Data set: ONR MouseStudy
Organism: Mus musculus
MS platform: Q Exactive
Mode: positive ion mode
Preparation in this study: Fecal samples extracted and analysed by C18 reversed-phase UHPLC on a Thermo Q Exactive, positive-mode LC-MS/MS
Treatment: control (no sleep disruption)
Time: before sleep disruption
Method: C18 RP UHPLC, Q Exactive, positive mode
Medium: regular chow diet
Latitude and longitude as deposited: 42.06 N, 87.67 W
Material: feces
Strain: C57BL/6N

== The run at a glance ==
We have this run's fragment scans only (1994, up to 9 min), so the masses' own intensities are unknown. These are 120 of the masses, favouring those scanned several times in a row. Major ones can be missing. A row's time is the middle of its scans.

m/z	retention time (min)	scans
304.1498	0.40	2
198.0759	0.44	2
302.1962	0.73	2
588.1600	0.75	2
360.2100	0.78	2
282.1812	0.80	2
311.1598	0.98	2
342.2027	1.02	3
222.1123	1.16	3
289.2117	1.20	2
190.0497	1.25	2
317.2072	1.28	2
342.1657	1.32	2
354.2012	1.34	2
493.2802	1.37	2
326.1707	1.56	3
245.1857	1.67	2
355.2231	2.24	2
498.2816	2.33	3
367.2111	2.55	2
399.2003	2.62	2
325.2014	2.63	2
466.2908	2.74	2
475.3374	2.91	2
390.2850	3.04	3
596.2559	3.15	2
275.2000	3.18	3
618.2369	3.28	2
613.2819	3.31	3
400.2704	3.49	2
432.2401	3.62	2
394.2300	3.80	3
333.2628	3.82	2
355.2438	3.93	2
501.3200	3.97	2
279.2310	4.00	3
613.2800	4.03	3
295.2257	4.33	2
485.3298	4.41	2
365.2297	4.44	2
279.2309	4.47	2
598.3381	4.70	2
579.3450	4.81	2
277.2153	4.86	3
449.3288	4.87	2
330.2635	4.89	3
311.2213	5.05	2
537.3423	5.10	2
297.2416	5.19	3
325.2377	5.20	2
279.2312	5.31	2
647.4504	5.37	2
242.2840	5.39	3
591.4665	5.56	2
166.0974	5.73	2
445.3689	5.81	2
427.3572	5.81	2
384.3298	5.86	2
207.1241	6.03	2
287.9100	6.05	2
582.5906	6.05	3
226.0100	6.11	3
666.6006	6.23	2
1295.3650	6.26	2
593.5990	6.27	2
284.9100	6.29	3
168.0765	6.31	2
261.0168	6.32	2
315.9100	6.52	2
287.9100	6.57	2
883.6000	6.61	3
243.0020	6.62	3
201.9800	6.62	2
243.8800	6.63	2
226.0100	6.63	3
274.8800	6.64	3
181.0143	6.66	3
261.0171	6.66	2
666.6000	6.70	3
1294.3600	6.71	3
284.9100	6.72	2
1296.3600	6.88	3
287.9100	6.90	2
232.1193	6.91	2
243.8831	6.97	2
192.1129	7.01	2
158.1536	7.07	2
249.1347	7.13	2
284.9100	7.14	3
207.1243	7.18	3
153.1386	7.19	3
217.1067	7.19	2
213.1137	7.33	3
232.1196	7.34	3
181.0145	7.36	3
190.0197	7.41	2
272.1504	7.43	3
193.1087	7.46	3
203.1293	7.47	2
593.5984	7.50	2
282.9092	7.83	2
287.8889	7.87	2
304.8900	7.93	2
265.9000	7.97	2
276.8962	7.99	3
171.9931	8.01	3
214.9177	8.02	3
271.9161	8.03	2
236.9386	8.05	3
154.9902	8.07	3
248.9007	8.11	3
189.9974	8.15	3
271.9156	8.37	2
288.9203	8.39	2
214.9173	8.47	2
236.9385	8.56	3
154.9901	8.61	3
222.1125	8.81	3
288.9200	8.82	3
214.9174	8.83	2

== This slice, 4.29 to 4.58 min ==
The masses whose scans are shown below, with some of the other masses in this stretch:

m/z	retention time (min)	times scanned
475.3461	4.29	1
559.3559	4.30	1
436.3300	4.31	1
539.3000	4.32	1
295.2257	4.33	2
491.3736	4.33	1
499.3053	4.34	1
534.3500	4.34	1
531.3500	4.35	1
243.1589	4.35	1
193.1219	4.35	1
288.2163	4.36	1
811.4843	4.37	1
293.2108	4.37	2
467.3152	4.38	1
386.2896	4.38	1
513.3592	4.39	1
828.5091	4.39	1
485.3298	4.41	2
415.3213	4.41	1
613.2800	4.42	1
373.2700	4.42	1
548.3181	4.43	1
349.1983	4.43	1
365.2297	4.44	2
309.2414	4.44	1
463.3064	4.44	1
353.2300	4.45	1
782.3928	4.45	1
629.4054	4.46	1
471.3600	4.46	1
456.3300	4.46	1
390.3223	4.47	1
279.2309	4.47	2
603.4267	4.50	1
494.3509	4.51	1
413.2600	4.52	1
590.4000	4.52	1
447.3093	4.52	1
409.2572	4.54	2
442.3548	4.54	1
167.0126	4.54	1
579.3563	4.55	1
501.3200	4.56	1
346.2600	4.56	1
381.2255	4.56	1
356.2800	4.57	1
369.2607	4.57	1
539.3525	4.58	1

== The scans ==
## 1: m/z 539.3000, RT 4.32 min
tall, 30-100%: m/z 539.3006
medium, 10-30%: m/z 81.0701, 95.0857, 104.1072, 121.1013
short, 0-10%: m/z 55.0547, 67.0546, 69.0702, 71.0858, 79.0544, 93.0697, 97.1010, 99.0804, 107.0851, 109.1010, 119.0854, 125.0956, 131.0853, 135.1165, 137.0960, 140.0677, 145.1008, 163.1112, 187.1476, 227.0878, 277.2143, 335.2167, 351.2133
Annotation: Best ion formula, uncertain: C30H44NaO7+.

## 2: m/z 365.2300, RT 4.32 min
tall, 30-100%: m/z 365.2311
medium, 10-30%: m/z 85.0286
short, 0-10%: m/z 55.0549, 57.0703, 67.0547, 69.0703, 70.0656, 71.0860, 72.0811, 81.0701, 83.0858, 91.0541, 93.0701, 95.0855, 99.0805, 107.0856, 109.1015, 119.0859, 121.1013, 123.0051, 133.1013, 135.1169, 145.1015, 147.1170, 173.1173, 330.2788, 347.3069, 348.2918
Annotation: By mass alone: 109.1015 C8H13+, 95.0855 C7H11+, 85.0286 C4H5O2+, 81.0701 C6H9+, 72.0811 C4H10N+. No formula scored well. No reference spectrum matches.

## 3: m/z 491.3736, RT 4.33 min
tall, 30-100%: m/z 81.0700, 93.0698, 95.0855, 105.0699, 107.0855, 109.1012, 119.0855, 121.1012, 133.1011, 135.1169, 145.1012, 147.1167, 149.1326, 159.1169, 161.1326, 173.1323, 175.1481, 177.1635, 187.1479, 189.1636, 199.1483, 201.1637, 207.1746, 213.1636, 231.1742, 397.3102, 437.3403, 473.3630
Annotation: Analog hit: Protopanaxatriol | CC(C)=CCCC(C)(O)C1CCC2(C)C1C(O)CC1C3(C)CCC(O)C(C)(C)C3C(O)CC12C | [M+H]+ | delta +13.9793 | +O -H2. 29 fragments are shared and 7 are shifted. That gives C30H50O5 ([M+H]+). The formula is firmer than the structure.

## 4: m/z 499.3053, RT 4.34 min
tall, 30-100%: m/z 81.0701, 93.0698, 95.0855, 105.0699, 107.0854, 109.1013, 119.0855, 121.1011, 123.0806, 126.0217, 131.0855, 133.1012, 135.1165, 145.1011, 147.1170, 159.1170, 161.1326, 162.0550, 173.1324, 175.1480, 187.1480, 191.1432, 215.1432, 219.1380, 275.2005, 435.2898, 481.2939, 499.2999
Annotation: Ion formula C30H43O6+; adduct and structure open. Likely class: Prenol lipids.

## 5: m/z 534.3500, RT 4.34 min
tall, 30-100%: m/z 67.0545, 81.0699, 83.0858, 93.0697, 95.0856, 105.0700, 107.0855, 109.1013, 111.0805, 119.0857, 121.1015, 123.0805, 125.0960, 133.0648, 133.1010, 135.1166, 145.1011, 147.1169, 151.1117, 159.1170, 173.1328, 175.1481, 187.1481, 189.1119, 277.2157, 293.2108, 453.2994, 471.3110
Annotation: By mass alone: 173.1328 C13H17+, 119.0857 C9H11+, 109.1013 C8H13+, 95.0856 C7H11+, 81.0699 C6H9+. No formula scored well. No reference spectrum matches.

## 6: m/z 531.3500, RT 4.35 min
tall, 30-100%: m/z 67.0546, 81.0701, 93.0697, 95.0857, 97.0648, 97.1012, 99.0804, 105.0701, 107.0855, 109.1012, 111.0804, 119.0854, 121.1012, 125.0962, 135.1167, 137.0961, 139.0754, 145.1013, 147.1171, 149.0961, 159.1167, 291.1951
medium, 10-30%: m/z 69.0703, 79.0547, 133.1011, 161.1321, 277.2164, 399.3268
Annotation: By mass alone: 107.0855 C8H11+, 95.0857 C7H11+, 93.0697 C7H9+, 81.0701 C6H9+, 67.0546 C5H7+. No formula scored well. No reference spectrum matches.

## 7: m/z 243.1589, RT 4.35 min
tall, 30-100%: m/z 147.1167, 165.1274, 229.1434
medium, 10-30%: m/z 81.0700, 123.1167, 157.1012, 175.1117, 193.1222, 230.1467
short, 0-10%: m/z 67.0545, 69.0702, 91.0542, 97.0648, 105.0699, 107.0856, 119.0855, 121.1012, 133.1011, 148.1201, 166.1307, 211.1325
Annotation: A weak lead: FA 12:2;O2 methyl ester, C13H22O4, [M+H]+.

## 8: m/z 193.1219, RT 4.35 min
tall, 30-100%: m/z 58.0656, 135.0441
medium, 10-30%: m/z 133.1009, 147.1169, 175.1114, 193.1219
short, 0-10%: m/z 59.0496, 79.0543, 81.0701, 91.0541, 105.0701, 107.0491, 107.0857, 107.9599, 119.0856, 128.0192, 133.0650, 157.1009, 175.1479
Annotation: Ion formula C12H17O2+; adduct and structure open.

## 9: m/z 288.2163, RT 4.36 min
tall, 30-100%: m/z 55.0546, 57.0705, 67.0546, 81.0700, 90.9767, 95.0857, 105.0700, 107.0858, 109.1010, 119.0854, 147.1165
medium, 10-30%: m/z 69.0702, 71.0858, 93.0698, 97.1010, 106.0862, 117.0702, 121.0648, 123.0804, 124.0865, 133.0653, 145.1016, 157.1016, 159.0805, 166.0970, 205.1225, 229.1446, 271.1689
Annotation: Precursor loses C3H9N to 229.1446. Best ion formula, uncertain: C15H30NO4+.

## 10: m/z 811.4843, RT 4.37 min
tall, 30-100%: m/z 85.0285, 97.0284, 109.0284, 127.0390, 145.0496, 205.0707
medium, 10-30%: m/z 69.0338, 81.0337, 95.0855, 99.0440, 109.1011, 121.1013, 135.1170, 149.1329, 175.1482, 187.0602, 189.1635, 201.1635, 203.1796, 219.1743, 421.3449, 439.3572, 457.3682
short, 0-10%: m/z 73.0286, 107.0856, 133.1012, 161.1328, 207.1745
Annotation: C43H71O14+; most likely C43H70O14 as [M+H]+. No structure assigned. Likely class: Prenol lipids.

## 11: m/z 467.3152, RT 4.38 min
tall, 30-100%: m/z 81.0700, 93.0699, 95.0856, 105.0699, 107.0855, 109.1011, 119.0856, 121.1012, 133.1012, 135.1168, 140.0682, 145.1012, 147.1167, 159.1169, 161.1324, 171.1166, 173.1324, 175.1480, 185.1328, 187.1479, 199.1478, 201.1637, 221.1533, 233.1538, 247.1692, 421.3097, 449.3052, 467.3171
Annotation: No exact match. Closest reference: Asiatic Acid, CC1CCC2(C(=O)O)CCC3(C)C(=CCC4C5(C)CC(O)C(O)C(C)(CO)C5CCC43C)C2C1C ([M+H-H2O]+ 471.3469), shifted by -4.0313 (-H4). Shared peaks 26, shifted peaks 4. That gives C30H43O4+. Treat the relationship as a lead only.

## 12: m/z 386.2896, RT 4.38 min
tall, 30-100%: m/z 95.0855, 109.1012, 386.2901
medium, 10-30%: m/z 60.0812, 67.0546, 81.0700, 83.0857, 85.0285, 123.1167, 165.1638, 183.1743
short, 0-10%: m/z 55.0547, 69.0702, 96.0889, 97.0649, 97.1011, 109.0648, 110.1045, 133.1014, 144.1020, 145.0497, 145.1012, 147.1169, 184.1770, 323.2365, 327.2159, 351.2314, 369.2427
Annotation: C21H40NO5+; most likely C21H39NO5 as [M+H]+. No structure assigned.

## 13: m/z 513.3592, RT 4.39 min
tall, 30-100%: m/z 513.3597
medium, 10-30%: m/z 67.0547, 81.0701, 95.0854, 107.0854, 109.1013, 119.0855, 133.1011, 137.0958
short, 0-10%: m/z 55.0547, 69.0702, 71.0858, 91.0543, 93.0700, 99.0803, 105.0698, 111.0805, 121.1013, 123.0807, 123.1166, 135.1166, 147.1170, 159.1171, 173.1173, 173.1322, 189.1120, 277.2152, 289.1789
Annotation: Appears at about the same time as scan 3, and together they fit one molecule, C30H50O5, as [M+H]+ there and [M+Na]+ here. Going by this scan only: Best ion formula, uncertain: C32H49O5+.
Structure candidates for C32H48O5 [M+H]+, most likely first:
- 10% AKBA, CC(=O)OC1CCC2(C)C(CCC3(C)C2C(=O)C=C2C4C(C)C(C)CCC4(C)CCC23C)C1(C)C(=O)O
- 90% something else

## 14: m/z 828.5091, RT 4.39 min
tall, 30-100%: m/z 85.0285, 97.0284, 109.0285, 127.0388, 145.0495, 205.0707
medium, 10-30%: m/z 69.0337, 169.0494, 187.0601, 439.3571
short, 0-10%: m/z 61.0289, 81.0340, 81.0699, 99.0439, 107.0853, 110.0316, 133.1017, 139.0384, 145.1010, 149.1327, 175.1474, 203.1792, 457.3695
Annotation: Appears at about the same time as scan 10, and the two masses fit one molecule, C43H70O14, as [M+H]+ there and [M+NH4]+ here. That would make the ion C43H74NO14+.

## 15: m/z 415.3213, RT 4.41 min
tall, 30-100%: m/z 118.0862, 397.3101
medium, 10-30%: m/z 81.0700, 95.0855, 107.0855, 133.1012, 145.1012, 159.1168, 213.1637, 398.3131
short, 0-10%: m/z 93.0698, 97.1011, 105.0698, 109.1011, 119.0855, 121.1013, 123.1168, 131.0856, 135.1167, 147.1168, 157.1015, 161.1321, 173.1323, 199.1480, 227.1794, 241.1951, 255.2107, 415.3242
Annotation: Precursor loses H2O to 397.3101. Ion formula C27H43O3+; adduct and structure open. Likely class: Steroids and steroid derivatives.

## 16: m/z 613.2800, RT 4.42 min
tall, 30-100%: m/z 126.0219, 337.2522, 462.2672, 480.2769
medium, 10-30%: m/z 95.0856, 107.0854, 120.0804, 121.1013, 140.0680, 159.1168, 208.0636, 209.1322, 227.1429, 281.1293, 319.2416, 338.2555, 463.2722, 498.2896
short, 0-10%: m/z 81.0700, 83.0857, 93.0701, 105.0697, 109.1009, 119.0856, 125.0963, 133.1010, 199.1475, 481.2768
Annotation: [M+NH4]+ of C26H45NO10S2; a weak lead is 3-Sulfocholyltaurine, CC(CCC(=O)NCCS(=O)(=O)O)C1CCC2C3C(O)CC4CC(OS(=O)(=O)O)CCC4(C)C3CC(O)C12C or something close to it. Likely class: Steroids and steroid derivatives.
Structure candidates for C26H45NO10S2 [M+NH4]+, most likely first:
- 27% 3-Sulfocholyltaurine, CC(CCC(=O)NCCS(=O)(=O)O)C1CCC2C3C(O)CC4CC(OS(=O)(=O)O)CCC4(C)C3CC(O)C12C
- 14% CC(CCC(=O)NCCS(=O)(=O)O)C1CCC2C3C(OS(=O)(=O)O)CC4CC(O)CCC4(C)C3CC(O)C12C
- 3% CC(CCC(=O)NCCS(=O)(=O)O)C1CCC2C3C(O)CC4CC(O)CCC4(C)C3CC(OS(=O)(=O)O)C12C (in silico)
- 56% something else

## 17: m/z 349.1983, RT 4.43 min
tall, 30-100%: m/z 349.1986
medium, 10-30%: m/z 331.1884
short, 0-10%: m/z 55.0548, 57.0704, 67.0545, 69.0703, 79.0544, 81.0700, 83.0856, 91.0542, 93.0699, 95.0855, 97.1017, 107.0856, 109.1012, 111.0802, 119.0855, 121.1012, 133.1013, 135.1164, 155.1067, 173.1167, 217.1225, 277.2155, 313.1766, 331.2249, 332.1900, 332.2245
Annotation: Precursor loses H2O to 331.1884, 2 H2O to 313.1766. C18H30NaO5+; most likely C18H30O5 as [M+Na]+. No structure assigned. This scan alone may not settle the call.

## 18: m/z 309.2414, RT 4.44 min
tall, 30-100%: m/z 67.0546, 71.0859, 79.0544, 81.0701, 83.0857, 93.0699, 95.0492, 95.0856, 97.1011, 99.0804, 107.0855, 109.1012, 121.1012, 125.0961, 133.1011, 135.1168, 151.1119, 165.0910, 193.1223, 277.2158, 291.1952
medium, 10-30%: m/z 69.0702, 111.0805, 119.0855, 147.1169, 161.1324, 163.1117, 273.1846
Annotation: Ion formula C19H33O3+; adduct and structure open.

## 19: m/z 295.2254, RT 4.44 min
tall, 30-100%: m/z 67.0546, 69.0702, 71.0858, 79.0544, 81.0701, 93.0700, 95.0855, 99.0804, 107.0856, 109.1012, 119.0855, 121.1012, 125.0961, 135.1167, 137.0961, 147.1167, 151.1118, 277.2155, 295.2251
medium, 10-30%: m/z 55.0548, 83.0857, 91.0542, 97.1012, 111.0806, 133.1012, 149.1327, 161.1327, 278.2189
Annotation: Ion formula C18H31O3+; adduct and structure open.

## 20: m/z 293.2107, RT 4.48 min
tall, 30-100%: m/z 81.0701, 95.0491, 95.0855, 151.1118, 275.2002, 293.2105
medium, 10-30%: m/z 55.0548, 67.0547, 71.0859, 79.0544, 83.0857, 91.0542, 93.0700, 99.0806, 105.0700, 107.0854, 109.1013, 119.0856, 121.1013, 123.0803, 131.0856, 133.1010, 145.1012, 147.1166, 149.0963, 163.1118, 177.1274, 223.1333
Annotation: Ion formula C18H29O3+; adduct and structure open.

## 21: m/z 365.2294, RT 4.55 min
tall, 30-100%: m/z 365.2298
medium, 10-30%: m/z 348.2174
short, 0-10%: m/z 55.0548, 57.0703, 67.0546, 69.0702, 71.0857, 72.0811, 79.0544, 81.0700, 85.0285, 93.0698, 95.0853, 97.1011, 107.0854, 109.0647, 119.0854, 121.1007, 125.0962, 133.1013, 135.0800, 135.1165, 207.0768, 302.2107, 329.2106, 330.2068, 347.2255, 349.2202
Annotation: Precursor loses 2 H2O to 329.2106. Best ion formula, uncertain: C19H34NaO5+. Another ion of the same compound would help confirm this.

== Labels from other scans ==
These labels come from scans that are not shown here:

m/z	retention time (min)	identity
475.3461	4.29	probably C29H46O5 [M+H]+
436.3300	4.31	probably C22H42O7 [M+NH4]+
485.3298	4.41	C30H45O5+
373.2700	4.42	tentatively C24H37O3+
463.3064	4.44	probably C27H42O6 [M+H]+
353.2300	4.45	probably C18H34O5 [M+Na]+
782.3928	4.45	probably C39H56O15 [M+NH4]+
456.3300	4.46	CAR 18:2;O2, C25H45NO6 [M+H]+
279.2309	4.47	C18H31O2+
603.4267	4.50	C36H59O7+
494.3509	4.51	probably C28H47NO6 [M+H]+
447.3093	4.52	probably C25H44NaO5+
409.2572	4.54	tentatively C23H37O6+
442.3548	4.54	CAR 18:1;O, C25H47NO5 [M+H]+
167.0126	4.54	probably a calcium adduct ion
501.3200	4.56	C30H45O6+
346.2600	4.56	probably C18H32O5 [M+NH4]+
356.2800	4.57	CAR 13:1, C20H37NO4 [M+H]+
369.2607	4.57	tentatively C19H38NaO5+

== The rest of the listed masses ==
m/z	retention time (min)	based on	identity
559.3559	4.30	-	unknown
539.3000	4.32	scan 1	tentatively C30H44NaO7+
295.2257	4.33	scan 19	C18H31O3+
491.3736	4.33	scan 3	probably C30H50O5 [M+H]+
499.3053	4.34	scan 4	C30H43O6+
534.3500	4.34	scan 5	unknown
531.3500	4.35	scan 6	unknown
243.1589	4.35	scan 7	tentatively FA 12:2;O2 methyl ester, C13H22O4 [M+H]+
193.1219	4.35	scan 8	C12H17O2+
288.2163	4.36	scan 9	tentatively C15H30NO4+
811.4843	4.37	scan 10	probably C43H70O14 [M+H]+
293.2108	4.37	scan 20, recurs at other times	C18H29O3+ (perhaps background, or a peak's tail)
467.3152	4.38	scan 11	C30H43O4+
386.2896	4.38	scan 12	probably C21H39NO5 [M+H]+
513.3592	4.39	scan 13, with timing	tentatively C32H49O5+, though it may just be [M+Na]+ of the molecule that gives 491.3736 (C30H50O5)
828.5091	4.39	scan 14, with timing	probably [M+NH4]+ of the molecule that gives 811.4843 (C43H70O14)
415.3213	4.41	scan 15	C27H43O3+
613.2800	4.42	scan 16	tentatively 3-Sulfocholyltaurine or an isomer, C26H45NO10S2 [M+NH4]+
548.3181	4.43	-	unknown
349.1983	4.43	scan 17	probably C18H30O5 [M+Na]+
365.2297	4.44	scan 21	tentatively C19H34NaO5+
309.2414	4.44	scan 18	C19H33O3+
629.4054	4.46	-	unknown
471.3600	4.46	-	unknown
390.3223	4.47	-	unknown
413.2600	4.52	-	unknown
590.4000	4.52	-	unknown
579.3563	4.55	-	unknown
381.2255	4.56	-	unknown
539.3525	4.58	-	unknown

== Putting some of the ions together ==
- At 4.37 min, 2 masses probably come from one molecule, C43H70O14: 811.4843 [M+H]+ and 828.5091 [M+NH4]+.